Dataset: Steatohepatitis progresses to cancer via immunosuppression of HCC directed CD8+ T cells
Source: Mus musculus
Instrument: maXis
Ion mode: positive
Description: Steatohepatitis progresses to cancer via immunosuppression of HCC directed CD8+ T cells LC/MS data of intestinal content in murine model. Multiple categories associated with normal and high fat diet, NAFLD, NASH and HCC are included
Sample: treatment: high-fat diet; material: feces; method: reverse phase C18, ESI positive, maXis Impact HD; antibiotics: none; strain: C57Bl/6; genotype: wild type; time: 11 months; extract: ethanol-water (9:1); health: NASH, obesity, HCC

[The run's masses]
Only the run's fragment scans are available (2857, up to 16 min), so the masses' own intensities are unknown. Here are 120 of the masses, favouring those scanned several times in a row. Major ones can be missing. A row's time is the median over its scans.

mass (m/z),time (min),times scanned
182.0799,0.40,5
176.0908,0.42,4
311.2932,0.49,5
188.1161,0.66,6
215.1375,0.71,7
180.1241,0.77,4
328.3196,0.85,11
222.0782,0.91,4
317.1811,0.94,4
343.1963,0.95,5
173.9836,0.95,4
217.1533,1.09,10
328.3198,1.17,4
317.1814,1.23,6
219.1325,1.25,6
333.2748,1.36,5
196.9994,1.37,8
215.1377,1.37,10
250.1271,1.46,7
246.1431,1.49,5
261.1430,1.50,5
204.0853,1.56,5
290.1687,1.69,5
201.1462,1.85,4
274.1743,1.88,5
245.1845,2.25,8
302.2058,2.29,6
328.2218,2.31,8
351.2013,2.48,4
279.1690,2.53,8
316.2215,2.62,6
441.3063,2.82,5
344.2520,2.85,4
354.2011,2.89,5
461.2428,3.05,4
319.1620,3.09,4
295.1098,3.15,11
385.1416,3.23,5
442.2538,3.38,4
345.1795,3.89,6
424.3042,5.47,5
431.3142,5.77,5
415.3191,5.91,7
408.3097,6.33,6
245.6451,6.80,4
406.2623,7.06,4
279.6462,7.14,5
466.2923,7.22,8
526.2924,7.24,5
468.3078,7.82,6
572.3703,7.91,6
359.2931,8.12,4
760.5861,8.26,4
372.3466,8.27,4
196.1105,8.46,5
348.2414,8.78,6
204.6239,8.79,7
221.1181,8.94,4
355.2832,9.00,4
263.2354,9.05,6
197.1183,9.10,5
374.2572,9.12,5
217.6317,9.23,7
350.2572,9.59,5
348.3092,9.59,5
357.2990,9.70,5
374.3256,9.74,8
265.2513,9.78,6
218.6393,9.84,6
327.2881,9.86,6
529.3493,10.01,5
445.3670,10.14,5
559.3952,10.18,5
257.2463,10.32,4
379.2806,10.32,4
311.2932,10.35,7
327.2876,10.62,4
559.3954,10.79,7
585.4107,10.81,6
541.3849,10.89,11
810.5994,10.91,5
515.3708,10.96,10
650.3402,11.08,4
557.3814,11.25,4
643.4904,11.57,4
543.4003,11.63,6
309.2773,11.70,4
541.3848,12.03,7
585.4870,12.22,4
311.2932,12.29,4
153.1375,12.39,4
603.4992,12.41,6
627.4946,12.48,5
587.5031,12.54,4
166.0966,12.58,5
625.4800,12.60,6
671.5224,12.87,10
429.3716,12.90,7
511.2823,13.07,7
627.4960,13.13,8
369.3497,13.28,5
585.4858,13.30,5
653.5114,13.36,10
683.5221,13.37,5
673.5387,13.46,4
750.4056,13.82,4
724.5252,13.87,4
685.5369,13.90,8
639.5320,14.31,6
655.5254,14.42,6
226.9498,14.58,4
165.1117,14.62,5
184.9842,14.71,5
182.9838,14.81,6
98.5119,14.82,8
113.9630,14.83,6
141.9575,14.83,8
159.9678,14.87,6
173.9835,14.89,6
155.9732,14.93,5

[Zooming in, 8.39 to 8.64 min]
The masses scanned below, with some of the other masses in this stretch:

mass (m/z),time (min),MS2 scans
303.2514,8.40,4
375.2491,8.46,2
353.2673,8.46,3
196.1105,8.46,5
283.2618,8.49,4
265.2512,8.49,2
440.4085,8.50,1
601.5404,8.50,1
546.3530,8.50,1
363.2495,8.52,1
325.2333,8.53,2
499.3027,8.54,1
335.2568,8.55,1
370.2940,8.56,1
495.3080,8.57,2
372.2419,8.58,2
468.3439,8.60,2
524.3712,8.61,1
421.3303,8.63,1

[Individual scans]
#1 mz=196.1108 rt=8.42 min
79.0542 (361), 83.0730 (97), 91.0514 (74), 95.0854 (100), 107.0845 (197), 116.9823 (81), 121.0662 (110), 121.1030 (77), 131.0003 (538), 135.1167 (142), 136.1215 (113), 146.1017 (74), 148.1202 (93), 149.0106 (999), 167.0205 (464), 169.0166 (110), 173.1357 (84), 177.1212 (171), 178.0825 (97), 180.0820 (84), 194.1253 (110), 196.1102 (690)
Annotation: By mass alone: 135.1167 C10H15+, 95.0854 C7H11+, 79.0542 C6H7+.

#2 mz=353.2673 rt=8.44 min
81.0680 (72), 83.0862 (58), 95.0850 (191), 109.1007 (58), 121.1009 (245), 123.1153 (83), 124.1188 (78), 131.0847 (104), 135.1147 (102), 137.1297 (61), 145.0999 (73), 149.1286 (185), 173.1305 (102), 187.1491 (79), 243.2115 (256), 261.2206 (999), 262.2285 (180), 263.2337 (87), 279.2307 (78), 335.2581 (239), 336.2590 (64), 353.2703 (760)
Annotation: Ion C21H37O4+, likely [M+H]+ of C21H36O4; structure open. Confidence 0.92.
Assigned peaks: m/z 81.0680 C6H9+; m/z 83.0862 C6H11+; m/z 95.0850 C7H11+; m/z 109.1007 C8H13+; m/z 121.1009 C9H13+; m/z 123.1153 C9H15+; m/z 131.0847 C10H11+; m/z 135.1147 C10H15+; m/z 145.0999 C11H13+; m/z 173.1305 C13H17+; m/z 187.1491 C14H19+; m/z 243.2115 C18H27+; m/z 261.2206 C18H29O+ (loss of C3H8O3); m/z 279.2307 C18H31O2+ (loss of C3H6O2); m/z 335.2581 C21H35O3+ (loss of H2O); m/z 353.2703 C21H37O4+ (precursor)

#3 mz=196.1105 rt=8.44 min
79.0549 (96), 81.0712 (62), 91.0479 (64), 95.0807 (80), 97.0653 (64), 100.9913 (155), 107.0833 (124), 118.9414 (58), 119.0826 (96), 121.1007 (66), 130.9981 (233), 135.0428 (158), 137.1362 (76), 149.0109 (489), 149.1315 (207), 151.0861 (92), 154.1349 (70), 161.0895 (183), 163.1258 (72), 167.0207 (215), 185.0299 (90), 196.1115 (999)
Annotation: By mass alone: 81.0712 C6H9+, 79.0549 C6H7+.

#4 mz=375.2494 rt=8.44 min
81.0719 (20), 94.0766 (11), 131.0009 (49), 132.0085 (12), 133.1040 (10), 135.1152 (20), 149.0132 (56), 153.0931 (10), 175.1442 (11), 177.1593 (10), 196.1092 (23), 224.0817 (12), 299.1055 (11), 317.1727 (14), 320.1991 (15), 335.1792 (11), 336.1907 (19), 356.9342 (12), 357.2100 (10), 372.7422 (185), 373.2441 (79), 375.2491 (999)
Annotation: Comes out with scan 2, and the two masses fit one molecule, C21H36O4, as [M+H]+ there and [M+Na]+ here. So this ion is probably C21H36NaO4+.

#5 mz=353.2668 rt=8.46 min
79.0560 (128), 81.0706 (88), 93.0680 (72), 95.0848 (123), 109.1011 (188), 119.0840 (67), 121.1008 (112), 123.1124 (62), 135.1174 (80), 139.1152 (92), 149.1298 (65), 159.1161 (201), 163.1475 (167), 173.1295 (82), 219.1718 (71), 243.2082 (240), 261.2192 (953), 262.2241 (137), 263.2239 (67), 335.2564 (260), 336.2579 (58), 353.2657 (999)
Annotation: Tentatively the lipid MG 18:3 (C21H36O4, [M+H]+). Confidence 0.50.
Assigned peaks: m/z 81.0706 C6H9+; m/z 93.0680 C7H9+; m/z 95.0848 C7H11+; m/z 109.1011 C8H13+; m/z 119.0840 C9H11+; m/z 121.1008 C9H13+; m/z 135.1174 C10H15+; m/z 159.1161 C12H15+; m/z 163.1475 C12H19+; m/z 219.1718 C15H23O+; m/z 243.2082 C18H27+; m/z 261.2192 C18H29O+ (loss of C3H8O3); m/z 335.2564 C21H35O3+ (loss of H2O); m/z 353.2657 C21H37O4+ (precursor)

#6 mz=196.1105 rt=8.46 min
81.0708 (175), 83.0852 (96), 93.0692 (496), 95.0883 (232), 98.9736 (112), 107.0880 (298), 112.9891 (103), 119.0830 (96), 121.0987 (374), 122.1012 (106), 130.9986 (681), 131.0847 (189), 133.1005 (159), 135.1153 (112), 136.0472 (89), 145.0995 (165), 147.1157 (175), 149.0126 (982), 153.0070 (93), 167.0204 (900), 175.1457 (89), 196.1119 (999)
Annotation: By mass alone: 81.0708 C6H9+.

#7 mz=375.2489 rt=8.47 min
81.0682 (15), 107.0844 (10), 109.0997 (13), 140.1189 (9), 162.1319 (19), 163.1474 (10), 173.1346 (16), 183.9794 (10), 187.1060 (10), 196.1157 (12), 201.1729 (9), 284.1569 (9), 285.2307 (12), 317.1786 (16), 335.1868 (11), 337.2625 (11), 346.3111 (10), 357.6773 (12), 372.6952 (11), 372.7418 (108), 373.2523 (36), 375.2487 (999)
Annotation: Appears at about the same time as scan 5, and together they fit one molecule, C21H36O4, as [M+H]+ there and [M+Na]+ here. So this ion is probably C21H36NaO4+.

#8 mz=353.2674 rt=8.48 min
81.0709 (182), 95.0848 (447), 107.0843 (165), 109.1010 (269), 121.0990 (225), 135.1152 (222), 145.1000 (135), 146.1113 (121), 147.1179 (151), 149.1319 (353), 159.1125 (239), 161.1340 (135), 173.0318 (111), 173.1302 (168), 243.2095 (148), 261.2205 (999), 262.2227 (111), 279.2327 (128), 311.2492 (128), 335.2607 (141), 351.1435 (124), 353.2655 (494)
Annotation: Ion C21H37O4+, likely [M+H]+ of C21H36O4; structure open. Confidence 0.84.
Assigned peaks: m/z 81.0709 C6H9+; m/z 95.0848 C7H11+; m/z 107.0843 C8H11+; m/z 109.1010 C8H13+; m/z 121.0990 C9H13+; m/z 135.1152 C10H15+; m/z 145.1000 C11H13+; m/z 147.1179 C11H15+; m/z 149.1319 C11H17+; m/z 173.1302 C13H17+; m/z 243.2095 C18H27+; m/z 261.2205 C18H29O+ (loss of C3H8O3); m/z 279.2327 C18H31O2+ (loss of C3H6O2); m/z 353.2655 C21H37O4+ (precursor)

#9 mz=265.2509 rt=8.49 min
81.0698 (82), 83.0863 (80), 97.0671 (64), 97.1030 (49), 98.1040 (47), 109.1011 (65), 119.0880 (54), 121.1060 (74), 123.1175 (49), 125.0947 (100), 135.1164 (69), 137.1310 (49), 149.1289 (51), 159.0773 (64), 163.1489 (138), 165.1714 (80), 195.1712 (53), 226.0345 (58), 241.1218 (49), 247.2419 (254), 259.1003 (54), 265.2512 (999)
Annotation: The ion is C18H33O+.

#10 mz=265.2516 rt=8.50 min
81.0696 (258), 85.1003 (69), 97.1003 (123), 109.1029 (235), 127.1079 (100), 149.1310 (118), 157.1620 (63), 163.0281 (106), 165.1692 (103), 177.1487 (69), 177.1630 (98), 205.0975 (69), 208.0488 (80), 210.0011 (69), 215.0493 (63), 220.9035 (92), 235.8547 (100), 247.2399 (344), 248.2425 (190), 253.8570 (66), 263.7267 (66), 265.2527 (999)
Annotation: The ion is C18H33O+.

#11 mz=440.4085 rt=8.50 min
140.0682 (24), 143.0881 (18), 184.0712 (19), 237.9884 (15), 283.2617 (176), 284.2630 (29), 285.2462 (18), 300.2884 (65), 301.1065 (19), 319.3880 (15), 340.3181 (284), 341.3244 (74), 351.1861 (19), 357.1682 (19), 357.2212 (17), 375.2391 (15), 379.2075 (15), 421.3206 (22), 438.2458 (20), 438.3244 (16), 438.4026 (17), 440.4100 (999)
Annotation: Best ion formula, uncertain: C27H54NO3+. Confidence 0.57.
Assigned peaks: m/z 140.0682 C7H10NO2+; m/z 283.2617 C18H35O2+; m/z 300.2884 C18H38NO2+; m/z 340.3181 C21H42NO2+

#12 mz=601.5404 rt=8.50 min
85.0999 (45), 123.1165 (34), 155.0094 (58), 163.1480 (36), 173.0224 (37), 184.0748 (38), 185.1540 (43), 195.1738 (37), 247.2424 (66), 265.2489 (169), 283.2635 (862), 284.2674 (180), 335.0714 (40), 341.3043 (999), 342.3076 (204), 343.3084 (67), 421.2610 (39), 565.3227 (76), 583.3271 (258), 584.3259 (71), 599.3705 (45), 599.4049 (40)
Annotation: Best ion formula, uncertain: C36H73O6+. This scan alone may not settle the call. Confidence 0.81.
Assigned peaks: m/z 85.0999 C6H13+; m/z 185.1540 C11H21O2+; m/z 247.2424 C18H31+; m/z 265.2489 C18H33O+; m/z 283.2635 C18H35O2+; m/z 341.3043 C21H41O3+

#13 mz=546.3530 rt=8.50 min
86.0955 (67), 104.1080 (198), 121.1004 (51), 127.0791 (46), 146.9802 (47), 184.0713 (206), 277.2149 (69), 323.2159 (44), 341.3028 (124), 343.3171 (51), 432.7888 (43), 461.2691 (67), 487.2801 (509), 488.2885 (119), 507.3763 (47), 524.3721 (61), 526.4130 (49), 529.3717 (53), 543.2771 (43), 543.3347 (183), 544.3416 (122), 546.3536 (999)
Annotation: Tentatively the lipid LPC 18:0 (C26H54NO7P, [M+Na]+). Confidence 0.56.
Assigned peaks: m/z 86.0955 C5H12N+; m/z 104.1080 C5H14NO+; m/z 121.1004 C9H13+; m/z 146.9802 C2H5NaO4P+; m/z 323.2159 C17H32NaO4+; m/z 341.3028 C21H41O3+; m/z 343.3171 C21H43O3+; m/z 487.2801 C23H45NaO7P+ (loss of C3H9N); m/z 546.3536 C26H54NNaO7P+ (precursor)

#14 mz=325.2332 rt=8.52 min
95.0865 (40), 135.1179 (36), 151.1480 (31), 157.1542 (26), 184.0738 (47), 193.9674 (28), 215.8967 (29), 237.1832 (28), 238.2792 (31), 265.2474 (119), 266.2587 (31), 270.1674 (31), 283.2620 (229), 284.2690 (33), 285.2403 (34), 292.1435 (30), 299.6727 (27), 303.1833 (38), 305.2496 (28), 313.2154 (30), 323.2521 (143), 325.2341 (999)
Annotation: The ion is C17H34NaO4+. This ion alone may not settle the call.

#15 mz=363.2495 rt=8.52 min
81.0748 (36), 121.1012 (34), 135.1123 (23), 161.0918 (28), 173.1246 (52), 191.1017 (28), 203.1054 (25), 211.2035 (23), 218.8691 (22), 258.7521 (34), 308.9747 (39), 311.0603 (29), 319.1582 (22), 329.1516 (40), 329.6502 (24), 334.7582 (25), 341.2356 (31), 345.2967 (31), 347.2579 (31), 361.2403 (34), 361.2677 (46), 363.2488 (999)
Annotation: Best ion formula, uncertain: C20H36NaO4+. This scan alone may not settle the call.

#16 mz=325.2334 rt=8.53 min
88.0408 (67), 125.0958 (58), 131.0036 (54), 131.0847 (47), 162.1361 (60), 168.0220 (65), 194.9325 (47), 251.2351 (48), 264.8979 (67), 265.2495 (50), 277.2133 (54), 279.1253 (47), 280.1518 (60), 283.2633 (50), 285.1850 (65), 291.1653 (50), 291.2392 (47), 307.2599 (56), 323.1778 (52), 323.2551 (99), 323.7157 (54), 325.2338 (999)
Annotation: The ion is C17H34NaO4+. This ion alone may not settle the call.

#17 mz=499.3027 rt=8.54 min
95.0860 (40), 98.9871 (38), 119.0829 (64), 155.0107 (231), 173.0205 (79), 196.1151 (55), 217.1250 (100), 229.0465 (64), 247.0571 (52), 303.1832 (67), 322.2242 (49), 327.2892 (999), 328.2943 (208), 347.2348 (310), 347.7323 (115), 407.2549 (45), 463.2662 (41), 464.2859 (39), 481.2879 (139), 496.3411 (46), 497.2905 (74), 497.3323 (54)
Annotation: Probably LPG 17:0, C23H47O9P, as [M+H]+. Confidence 0.75.
Assigned peaks: m/z 95.0860 C7H11+; m/z 173.0205 C3H10O6P+; m/z 327.2892 C20H39O3+; m/z 347.2348 C18H36O4P+; m/z 407.2549 C20H40O6P+ (loss of C3H8O3); m/z 481.2879 C23H46O8P+ (loss of H2O)

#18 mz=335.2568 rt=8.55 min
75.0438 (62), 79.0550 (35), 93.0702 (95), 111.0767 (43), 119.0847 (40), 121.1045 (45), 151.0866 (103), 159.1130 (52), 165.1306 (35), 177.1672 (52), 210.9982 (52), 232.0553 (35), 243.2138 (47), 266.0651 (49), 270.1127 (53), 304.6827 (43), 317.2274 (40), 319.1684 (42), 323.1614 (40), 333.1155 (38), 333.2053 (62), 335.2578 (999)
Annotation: Best ion formula, uncertain: C21H35O3+.

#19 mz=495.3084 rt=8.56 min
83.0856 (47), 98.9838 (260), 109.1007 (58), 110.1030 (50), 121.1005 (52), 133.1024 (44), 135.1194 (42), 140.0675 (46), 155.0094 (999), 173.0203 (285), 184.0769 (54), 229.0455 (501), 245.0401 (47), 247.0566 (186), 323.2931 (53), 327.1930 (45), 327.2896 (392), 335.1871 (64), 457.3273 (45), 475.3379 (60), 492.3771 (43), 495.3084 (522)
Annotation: Probably LPG O-18:2, C24H47O8P, as [M+H]+. Confidence 0.71.
Assigned peaks: m/z 83.0856 C6H11+; m/z 98.9838 H4O4P+; m/z 109.1007 C8H13+; m/z 121.1005 C9H13+; m/z 155.0094 C3H8O5P+; m/z 173.0203 C3H10O6P+; m/z 229.0455 C6H14O7P+; m/z 323.2931 C21H39O2+; m/z 327.1930 C14H32O6P+; m/z 327.2896 C20H39O3+; m/z 495.3084 C24H48O8P+ (precursor)

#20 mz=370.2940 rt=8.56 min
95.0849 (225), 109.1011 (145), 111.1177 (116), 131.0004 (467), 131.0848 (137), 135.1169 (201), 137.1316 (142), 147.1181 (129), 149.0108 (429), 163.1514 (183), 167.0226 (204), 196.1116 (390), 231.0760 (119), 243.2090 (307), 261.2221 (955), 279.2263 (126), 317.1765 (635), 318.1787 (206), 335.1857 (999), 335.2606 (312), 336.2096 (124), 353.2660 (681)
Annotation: The ion is C21H40NO4+.

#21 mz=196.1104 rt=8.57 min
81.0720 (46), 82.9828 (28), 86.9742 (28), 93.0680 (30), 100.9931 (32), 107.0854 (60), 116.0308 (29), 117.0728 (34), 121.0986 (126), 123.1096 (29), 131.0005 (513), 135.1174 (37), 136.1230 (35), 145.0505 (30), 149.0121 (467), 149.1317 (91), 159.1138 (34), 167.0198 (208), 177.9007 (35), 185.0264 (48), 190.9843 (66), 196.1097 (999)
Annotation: By mass alone: 135.1174 C10H15+, 107.0854 C8H11+.

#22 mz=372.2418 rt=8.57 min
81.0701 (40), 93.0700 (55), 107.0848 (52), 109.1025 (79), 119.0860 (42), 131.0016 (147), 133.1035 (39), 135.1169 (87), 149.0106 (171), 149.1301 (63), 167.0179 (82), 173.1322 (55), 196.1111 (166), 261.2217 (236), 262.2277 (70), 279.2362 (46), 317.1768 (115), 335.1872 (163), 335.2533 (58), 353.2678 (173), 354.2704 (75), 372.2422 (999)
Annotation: By mass alone: 135.1169 C10H15+, 109.1025 C8H13+, 93.0700 C7H9+, 81.0701 C6H9+.

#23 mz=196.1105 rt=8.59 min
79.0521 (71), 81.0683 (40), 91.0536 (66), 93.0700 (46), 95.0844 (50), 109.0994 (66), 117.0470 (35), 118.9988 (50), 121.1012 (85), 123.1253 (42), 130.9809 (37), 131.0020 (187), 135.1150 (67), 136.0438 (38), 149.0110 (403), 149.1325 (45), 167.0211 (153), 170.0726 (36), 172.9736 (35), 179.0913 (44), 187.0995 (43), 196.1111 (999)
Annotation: By mass alone: 121.1012 C9H13+, 93.0700 C7H9+.

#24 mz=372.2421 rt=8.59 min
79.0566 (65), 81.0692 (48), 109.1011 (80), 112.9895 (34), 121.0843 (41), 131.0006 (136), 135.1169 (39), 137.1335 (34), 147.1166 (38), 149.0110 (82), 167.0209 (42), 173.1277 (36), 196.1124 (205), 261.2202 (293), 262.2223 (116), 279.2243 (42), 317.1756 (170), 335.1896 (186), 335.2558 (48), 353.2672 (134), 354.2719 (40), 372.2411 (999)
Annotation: By mass alone: 147.1166 C11H15+, 137.1335 C10H17+, 135.1169 C10H15+, 121.0843 C5H13O3+, 109.1011 C8H13+.

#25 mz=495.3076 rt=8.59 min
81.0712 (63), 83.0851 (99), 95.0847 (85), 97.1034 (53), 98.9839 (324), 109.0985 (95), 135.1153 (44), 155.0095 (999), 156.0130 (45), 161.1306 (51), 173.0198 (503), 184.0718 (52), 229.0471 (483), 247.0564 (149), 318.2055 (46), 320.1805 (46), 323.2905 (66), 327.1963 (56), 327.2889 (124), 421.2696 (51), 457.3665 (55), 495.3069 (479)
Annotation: Probably LPG O-18:2, C24H47O8P, as [M+H]+. Confidence 0.72.
Assigned peaks: m/z 81.0712 C6H9+; m/z 83.0851 C6H11+; m/z 95.0847 C7H11+; m/z 98.9839 H4O4P+; m/z 135.1153 C10H15+; m/z 155.0095 C3H8O5P+; m/z 161.1306 C12H17+; m/z 173.0198 C3H10O6P+; m/z 323.2905 C21H39O2+; m/z 327.2889 C20H39O3+; m/z 421.2696 C21H42O6P+ (loss of C3H6O2); m/z 495.3069 C24H48O8P+ (precursor)

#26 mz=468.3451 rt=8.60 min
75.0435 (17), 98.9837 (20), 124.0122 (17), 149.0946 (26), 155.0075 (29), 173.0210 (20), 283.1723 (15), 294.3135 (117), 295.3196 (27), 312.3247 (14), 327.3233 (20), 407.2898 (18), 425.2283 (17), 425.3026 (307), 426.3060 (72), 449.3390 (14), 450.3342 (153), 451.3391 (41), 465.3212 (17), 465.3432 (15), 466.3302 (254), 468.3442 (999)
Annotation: Probably LPE O-18:0, C23H50NO6P, as [M+H]+. Confidence 0.73.
Assigned peaks: m/z 75.0435 C3H7O2+; m/z 98.9837 H4O4P+; m/z 149.0946 C10H13O+; m/z 294.3135 C20H40N+; m/z 312.3247 C20H42NO+; m/z 327.3233 C21H43O2+; m/z 407.2898 C21H44O5P+ (loss of C2H7NO); m/z 425.3026 C21H46O6P+ (loss of C2H5N); m/z 450.3342 C23H49NO5P+ (loss of H2O); m/z 468.3442 C23H51NO6P+ (precursor)

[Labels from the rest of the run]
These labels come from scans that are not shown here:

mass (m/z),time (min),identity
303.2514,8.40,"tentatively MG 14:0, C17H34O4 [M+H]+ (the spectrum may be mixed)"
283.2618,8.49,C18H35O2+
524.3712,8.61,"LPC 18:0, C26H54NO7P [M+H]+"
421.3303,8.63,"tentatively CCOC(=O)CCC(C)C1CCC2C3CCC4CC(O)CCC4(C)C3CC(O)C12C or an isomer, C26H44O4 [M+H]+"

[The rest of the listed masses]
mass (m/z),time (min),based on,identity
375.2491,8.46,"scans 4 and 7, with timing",probably [M+Na]+ of the molecule that gives 353.2673 (tentatively MG 18:3)
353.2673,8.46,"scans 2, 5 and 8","tentatively MG 18:3, C21H36O4 [M+H]+"
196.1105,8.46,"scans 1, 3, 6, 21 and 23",unlabelled
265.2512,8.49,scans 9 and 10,probably C18H33O+
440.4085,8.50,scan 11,tentatively C27H54NO3+
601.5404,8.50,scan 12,tentatively C36H73O6+
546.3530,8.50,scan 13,"tentatively LPC 18:0, C26H54NO7P [M+Na]+"
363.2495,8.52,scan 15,tentatively C20H36NaO4+
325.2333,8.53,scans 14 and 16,probably C17H34NaO4+
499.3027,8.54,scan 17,"likely LPG 17:0, C23H47O9P [M+H]+"
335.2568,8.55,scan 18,tentatively C21H35O3+
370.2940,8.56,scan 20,probably C21H40NO4+
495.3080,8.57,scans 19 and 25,"likely LPG O-18:2, C24H47O8P [M+H]+"
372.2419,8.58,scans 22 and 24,unlabelled
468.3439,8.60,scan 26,"likely LPE O-18:0, C23H50NO6P [M+H]+"

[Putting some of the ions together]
- At 8.46 min, 2 masses probably come from one molecule, tentatively MG 18:3 (C21H36O4): 353.2673 [M+H]+ and 375.2491 [M+Na]+.